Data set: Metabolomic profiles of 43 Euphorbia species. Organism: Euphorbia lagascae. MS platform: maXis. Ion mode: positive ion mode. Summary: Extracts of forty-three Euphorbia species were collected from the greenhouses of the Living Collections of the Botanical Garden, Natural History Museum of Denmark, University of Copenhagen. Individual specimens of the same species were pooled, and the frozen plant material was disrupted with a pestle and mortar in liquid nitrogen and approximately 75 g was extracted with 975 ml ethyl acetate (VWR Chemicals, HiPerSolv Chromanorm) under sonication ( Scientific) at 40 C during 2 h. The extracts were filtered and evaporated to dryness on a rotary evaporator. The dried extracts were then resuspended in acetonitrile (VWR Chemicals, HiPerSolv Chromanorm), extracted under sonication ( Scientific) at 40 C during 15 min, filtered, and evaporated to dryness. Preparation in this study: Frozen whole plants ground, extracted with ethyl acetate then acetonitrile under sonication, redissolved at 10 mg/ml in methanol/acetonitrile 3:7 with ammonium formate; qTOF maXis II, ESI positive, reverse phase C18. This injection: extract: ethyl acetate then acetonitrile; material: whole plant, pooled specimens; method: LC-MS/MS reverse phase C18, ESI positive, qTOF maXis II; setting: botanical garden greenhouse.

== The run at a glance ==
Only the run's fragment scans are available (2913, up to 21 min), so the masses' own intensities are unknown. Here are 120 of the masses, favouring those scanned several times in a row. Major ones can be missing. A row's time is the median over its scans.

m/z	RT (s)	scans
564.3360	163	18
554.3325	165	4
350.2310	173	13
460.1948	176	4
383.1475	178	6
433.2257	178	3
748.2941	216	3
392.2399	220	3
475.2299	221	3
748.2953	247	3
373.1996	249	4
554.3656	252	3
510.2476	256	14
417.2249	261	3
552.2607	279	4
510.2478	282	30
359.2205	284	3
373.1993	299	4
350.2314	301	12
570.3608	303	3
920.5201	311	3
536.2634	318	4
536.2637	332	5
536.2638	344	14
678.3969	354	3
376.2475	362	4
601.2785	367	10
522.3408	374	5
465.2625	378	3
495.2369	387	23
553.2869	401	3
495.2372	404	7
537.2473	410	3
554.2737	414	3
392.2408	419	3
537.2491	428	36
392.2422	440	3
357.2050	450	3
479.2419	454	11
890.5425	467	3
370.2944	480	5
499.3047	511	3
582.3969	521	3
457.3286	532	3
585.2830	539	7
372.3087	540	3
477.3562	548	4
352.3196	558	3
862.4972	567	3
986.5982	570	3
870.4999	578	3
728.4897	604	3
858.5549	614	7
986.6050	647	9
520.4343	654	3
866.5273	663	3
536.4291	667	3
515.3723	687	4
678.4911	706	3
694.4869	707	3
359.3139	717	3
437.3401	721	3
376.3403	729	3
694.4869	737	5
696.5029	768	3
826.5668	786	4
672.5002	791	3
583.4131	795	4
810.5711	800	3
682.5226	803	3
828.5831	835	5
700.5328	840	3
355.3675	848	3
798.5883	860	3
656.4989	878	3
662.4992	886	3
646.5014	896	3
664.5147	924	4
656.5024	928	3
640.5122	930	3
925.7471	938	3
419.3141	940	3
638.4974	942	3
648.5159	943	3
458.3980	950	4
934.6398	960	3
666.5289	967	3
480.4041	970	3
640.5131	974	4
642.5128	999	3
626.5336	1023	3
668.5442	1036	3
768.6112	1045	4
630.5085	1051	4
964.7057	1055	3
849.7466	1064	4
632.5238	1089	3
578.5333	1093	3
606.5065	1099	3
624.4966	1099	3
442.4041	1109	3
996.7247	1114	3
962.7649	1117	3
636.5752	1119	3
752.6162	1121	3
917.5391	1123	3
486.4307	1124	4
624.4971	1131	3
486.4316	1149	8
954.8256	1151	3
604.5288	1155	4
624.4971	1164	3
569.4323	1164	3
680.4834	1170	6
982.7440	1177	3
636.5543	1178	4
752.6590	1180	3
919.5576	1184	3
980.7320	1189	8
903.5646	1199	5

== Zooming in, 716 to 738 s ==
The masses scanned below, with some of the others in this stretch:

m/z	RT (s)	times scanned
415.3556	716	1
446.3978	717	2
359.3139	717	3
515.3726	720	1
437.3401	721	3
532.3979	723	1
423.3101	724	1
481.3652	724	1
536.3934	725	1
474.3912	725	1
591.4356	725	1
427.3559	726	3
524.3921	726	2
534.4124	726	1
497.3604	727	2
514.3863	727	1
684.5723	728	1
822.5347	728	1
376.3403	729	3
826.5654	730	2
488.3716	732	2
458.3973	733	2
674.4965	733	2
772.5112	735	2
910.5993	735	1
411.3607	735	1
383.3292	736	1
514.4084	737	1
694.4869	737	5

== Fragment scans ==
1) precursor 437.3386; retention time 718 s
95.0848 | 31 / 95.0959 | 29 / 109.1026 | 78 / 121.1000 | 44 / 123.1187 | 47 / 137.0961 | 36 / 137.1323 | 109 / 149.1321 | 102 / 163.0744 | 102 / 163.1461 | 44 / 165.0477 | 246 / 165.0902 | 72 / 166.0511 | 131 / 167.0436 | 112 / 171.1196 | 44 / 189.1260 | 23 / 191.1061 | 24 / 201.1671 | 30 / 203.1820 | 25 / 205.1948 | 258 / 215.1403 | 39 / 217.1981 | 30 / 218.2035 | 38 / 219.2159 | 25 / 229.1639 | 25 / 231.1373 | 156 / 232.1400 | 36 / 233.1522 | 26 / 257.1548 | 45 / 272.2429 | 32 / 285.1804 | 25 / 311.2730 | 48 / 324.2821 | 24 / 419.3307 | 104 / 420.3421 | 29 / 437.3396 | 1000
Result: Ion formula probably C30H45O2+. This scan alone may not settle the call.

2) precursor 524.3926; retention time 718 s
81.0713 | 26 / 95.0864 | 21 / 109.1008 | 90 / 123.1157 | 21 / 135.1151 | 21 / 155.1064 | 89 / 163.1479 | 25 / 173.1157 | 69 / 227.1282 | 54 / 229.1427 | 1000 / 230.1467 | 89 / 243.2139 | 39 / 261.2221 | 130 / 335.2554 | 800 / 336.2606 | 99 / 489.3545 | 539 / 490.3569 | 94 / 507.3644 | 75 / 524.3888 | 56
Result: Ion formula probably C30H54NO6+.
Annotated peaks: 109.1008: C8H13+; 155.1064: C9H15O2+; 173.1157: C9H17O3+; 229.1427: C12H21O4+; 335.2554: C21H35O3+; 489.3545: C30H49O5+; 507.3644: C30H51O6+; 524.3888: precursor

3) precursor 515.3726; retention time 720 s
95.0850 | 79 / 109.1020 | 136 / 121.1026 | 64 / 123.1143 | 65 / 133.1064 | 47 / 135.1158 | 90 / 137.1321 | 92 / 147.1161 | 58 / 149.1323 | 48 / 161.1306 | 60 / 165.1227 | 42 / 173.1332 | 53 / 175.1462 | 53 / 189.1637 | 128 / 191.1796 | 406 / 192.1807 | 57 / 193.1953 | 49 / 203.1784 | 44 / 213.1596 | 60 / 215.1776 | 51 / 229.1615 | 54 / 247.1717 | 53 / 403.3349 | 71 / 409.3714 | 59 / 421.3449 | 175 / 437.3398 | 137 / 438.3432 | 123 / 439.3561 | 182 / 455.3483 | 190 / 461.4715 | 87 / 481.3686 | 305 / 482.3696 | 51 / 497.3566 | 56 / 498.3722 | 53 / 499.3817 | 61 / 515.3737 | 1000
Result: Mass differences fit C2H4O2 to 455.3483. Fragments with one fitting formula: 137.1321 C10H17+, 95.0850 C7H11+.

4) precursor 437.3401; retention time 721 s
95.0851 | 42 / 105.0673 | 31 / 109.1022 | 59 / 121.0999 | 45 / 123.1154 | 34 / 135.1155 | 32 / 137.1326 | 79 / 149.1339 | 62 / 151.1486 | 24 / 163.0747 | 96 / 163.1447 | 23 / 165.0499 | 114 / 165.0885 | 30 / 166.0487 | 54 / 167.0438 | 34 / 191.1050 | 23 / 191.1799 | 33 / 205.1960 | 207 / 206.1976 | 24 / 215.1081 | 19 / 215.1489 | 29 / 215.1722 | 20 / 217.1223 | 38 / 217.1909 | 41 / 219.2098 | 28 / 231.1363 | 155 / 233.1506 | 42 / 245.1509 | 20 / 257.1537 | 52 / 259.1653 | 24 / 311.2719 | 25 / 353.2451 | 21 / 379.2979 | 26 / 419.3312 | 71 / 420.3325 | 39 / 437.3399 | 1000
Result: The ion is C30H45O2+. This scan alone may not settle the call.

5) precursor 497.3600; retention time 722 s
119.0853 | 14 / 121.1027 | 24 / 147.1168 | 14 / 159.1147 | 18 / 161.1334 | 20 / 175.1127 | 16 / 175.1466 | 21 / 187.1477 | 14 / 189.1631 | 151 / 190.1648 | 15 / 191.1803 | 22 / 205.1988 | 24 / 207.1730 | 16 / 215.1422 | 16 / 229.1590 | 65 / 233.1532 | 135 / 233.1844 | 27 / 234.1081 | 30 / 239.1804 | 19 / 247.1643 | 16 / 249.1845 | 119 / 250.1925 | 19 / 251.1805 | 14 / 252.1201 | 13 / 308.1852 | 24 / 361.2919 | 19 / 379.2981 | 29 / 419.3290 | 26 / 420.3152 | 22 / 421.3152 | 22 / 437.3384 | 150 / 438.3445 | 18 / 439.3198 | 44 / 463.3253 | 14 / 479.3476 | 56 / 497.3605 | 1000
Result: The ion is C32H49O4+. This scan alone may not settle the call.

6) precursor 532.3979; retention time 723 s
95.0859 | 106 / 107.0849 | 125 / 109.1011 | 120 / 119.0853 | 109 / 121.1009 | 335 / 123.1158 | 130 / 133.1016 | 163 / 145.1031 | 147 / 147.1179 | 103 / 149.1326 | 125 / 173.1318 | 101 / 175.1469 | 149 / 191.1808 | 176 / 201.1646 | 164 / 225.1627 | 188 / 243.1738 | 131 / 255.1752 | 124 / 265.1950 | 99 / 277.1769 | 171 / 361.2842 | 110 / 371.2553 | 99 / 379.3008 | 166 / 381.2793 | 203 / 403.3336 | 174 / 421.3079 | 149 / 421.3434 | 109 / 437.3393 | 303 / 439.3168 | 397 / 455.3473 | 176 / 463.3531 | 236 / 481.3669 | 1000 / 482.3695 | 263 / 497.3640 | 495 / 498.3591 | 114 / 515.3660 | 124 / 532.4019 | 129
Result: Likely formula C32H50O5 ([M+NH4]+, ion C32H54NO5+).

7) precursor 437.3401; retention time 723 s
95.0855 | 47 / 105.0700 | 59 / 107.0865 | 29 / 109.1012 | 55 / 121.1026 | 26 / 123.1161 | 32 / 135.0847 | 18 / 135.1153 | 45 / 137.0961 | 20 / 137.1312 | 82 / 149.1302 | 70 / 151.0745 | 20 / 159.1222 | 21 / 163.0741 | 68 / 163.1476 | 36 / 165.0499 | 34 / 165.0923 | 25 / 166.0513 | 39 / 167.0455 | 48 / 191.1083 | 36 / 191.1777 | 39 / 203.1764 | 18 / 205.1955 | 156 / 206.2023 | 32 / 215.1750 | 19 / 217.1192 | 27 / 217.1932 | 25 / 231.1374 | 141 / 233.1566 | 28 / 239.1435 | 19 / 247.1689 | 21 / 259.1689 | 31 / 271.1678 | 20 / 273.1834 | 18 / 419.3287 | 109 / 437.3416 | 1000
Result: Mass differences fit H2O to 419.3287. Fragments with one fitting formula: 163.1476 C12H19+, 159.1222 C6H15N4O+, 137.1312 C10H17+, 123.1161 C9H15+, 109.1012 C8H13+, 105.0700 C8H9+, 95.0855 C7H11+.

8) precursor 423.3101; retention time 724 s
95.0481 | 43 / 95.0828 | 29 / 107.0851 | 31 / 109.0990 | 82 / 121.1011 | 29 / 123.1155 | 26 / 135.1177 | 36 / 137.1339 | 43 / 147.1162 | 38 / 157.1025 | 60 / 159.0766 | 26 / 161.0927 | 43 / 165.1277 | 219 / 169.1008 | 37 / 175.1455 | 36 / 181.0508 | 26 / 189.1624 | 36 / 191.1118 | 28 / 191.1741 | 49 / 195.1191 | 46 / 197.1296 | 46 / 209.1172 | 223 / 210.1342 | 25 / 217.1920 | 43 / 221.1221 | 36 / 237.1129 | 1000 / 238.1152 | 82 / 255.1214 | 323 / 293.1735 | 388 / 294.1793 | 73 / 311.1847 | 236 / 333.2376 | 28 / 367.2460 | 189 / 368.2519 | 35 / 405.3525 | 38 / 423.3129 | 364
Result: Formula candidates: C26H39N4O+ 0.17. Mass differences fit C4H8 to 367.2460.

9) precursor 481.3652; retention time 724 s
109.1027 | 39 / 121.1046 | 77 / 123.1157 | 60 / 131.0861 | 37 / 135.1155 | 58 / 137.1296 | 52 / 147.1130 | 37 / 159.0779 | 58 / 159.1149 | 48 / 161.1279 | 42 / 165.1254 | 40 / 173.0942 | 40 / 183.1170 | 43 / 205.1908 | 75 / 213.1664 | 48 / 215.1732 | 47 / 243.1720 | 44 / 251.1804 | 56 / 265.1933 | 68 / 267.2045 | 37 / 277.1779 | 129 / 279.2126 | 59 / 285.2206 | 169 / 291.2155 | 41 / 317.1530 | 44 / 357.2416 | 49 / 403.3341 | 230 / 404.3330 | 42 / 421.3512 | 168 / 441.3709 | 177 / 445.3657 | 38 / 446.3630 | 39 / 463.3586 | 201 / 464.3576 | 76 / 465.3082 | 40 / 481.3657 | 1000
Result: Ion formula probably C32H49O3+. May be an in-source fragment.

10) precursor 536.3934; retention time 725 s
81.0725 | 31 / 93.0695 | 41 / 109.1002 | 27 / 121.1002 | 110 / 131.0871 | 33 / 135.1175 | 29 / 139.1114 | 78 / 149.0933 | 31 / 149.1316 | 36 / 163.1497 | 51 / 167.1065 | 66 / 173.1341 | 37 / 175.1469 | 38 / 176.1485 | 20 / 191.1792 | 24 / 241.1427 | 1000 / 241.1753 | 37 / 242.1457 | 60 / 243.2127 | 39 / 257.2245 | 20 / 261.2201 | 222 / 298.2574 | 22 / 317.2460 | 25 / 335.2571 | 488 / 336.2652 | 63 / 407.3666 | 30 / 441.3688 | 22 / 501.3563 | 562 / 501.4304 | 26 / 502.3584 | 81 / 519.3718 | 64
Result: Ion formula probably C31H54NO6+.
Annotated peaks: 93.0695: C7H9+; 139.1114: C9H15O+; 241.1427: C13H21O4+; 261.2201: C18H29O+; 335.2571: C21H35O3+; 501.3563: C31H49O5+

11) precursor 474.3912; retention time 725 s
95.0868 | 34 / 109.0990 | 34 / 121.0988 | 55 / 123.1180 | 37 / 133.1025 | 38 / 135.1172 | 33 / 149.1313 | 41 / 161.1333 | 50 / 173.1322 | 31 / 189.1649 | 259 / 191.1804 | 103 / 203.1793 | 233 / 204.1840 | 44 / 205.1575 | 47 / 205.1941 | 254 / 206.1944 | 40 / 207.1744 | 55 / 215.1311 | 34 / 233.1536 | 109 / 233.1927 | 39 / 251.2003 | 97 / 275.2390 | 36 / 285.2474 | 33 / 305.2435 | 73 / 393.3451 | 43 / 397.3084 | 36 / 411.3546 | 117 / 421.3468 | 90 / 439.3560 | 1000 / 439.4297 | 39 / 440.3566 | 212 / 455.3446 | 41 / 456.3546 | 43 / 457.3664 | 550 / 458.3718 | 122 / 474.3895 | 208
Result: Ion formula probably C30H52NO3+. Another ion of the same compound would help confirm this. Estimated probability 0.69.
Annotated peaks: 205.1575: C14H21O+; 205.1941: C15H25+; 305.2435: C20H33O2+; 439.3560: C30H47O2+; 457.3664: C30H49O3+; 474.3895: precursor

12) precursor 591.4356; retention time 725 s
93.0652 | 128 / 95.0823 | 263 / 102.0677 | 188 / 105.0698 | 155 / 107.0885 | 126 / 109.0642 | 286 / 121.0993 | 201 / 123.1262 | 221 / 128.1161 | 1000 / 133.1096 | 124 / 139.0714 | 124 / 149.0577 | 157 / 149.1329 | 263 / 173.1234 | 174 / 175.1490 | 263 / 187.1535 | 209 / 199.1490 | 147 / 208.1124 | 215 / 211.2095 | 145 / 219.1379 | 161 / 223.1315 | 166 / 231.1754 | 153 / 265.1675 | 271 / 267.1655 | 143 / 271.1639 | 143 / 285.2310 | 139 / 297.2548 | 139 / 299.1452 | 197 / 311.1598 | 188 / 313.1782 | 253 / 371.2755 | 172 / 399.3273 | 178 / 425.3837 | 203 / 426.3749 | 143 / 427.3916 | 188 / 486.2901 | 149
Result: Ion formula probably C34H59N2O6+.

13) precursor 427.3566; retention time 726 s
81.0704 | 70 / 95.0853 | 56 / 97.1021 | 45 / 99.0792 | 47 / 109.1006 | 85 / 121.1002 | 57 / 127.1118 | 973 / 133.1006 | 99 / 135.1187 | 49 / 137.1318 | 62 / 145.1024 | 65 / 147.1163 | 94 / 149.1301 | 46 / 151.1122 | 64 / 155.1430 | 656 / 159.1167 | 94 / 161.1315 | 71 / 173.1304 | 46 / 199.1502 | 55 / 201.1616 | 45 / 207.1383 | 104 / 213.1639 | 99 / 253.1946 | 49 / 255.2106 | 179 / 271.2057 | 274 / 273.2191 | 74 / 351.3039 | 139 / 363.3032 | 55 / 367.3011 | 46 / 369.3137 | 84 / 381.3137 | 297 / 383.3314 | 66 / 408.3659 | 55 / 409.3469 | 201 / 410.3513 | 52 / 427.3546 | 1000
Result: Ion formula probably C29H47O2+. This scan alone may not settle the call.

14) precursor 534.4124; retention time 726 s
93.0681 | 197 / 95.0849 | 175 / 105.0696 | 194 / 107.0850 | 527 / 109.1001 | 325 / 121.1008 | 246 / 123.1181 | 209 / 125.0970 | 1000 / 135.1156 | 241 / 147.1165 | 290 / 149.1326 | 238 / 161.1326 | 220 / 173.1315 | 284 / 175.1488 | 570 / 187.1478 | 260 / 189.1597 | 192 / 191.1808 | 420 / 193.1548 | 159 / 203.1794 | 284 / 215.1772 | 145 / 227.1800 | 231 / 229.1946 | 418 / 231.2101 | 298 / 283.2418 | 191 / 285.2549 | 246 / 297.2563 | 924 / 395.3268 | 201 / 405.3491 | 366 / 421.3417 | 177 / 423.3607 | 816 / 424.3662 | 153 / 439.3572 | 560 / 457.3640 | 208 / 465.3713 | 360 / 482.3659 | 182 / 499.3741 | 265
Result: Ion formula probably C32H56NO5+. This scan alone may not settle the call.

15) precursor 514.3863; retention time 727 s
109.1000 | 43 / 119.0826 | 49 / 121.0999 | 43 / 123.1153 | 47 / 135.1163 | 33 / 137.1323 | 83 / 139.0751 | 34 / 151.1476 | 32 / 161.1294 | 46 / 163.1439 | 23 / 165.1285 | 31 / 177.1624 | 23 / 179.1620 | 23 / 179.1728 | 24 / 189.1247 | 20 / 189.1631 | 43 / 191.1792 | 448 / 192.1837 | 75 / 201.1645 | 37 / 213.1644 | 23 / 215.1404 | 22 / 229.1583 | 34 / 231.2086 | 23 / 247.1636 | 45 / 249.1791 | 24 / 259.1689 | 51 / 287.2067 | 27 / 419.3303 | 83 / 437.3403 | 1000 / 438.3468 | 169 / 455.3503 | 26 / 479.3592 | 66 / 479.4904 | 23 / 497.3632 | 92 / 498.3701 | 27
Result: Likely formula C32H48O4 ([M+NH4]+, ion C32H52NO4+). Estimated probability 0.94.
Annotated peaks: 109.1000: C8H13+; 123.1153: C9H15+; 137.1323: C10H17+; 189.1631: C14H21+; 437.3403: C30H45O2+; 438.3468: C30H46O2+•
Candidates for C32H48O4 [M+NH4]+, with the chance of each: 0.05 CC(=O)OC1CCC2(C)C(CCC3(C)C2CC=C2C4CC5(C)CC(OC5=O)C4(C)CCC23C)C1(C)C; 0.05 CC(=O)OC1CCC2(C)C(CCC3(C)C2CCC2C4=C(C(C)C)C(=O)C(=O)C4(C)CCC23C)C1(C)C; 0.04 CC(=O)OC1CCC2(C)C(CCC3(C)C2CCC2C4=C(C(C)C)C(=O)CC4(C=O)CCC23C)C1(C)C; 0.86 something else

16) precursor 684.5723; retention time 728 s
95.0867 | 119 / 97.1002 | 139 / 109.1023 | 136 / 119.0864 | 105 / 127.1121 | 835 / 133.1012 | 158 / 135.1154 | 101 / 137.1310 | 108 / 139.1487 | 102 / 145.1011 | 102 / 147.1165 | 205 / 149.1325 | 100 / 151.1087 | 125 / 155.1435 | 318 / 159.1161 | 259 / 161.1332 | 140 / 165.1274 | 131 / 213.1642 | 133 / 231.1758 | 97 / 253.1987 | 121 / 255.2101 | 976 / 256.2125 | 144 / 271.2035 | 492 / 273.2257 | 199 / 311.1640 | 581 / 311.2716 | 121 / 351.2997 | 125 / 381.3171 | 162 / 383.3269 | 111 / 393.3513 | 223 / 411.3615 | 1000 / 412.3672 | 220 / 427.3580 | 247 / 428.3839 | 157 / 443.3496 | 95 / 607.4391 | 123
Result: Fragments with one fitting formula: 159.1161 C12H15+, 137.1310 C10H17+, 97.1002 C7H13+.

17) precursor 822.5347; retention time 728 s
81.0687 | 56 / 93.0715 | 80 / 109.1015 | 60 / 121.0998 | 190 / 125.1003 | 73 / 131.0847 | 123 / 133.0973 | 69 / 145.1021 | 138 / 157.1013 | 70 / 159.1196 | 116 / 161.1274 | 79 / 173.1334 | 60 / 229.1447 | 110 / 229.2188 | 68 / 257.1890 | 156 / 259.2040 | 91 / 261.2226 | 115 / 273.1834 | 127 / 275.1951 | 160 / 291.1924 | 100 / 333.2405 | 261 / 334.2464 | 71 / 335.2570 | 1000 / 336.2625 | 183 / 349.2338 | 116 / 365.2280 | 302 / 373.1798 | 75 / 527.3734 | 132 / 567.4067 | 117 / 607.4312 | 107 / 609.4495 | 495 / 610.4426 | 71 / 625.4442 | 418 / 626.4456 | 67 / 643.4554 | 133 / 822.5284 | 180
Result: Fragments with one fitting formula: 131.0847 C10H11+, 81.0687 C6H9+.

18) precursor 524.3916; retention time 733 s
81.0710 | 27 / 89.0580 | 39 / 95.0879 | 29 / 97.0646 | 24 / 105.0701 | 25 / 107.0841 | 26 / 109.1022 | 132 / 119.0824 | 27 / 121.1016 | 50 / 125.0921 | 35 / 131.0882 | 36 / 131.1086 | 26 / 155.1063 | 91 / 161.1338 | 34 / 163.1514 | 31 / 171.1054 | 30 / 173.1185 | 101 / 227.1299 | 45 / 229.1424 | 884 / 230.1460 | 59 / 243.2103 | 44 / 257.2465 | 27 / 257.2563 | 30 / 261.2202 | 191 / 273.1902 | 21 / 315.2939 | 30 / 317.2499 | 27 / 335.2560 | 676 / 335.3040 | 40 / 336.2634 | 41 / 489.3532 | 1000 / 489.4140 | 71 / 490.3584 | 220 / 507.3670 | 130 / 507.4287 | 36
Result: Ion formula probably C30H54NO6+.
Annotated peaks: 155.1063: C9H15O2+; 173.1185: C12H15N+•; 229.1424: C12H21O4+; 261.2202: C18H29O+; 335.2560: C21H35O3+; 489.3532: C30H49O5+; 507.3670: C30H51O6+

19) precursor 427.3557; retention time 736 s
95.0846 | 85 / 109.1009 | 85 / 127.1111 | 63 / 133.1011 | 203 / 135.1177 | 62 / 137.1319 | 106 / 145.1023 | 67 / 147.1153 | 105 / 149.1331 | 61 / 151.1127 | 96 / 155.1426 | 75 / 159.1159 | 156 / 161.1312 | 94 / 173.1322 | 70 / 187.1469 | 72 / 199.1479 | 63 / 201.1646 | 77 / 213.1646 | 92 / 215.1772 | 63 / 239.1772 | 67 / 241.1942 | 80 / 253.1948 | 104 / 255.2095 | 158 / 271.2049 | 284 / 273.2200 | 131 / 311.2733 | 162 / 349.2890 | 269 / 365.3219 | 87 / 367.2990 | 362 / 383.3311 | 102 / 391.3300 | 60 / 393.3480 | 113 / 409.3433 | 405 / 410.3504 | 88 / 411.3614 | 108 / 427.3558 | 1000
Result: The ion is C29H47O2+. May be an in-source fragment. Estimated probability 0.92.
Annotated peaks: 95.0846: C7H11+; 109.1009: C8H13+; 127.1111: C8H15O+; 137.1319: C10H17+; 155.1426: C10H19O+; 159.1159: C12H15+; 187.1469: C14H19+; 215.1772: C16H23+; 239.1772: C18H23+; 241.1942: C18H25+; 255.2095: C19H27+; 271.2049: C19H27O+; 273.2200: C19H29O+; 409.3433: C29H45O+; 410.3504: C29H46O+•; 427.3558: precursor

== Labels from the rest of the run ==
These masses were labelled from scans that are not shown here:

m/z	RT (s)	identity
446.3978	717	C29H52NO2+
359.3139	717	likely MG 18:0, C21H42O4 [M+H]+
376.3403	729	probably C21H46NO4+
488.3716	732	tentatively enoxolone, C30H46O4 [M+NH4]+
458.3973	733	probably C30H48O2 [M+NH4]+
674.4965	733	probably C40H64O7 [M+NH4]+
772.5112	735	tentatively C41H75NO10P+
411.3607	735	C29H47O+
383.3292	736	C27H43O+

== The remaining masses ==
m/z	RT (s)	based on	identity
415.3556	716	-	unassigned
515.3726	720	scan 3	unassigned
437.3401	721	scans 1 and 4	tentatively C30H45O2+
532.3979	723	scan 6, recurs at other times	probably C32H50O5 [M+NH4]+ (perhaps background, or a peak's tail)
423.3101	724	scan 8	unassigned
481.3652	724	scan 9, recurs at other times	tentatively C32H49O3+ (perhaps background, or a peak's tail)
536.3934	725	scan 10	tentatively C31H54NO6+
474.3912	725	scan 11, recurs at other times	tentatively C30H52NO3+ (perhaps background, or a peak's tail)
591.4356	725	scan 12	tentatively C34H59N2O6+
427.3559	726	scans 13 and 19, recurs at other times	tentatively C29H47O2+ (perhaps background, or a peak's tail)
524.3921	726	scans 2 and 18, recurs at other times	tentatively C30H54NO6+ (perhaps background, or a peak's tail)
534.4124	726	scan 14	tentatively C32H56NO5+
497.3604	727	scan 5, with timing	probably [M+H]+ of the molecule that gives 514.3863 (C32H48O4)
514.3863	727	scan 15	probably C32H48O4 [M+NH4]+
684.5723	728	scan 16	unassigned
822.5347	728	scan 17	unassigned
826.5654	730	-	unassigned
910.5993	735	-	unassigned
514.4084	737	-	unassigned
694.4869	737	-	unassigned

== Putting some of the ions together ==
- At 727 s, 2 masses probably come from one molecule, C32H48O4: 514.3863 [M+NH4]+ and 497.3604 [M+H]+.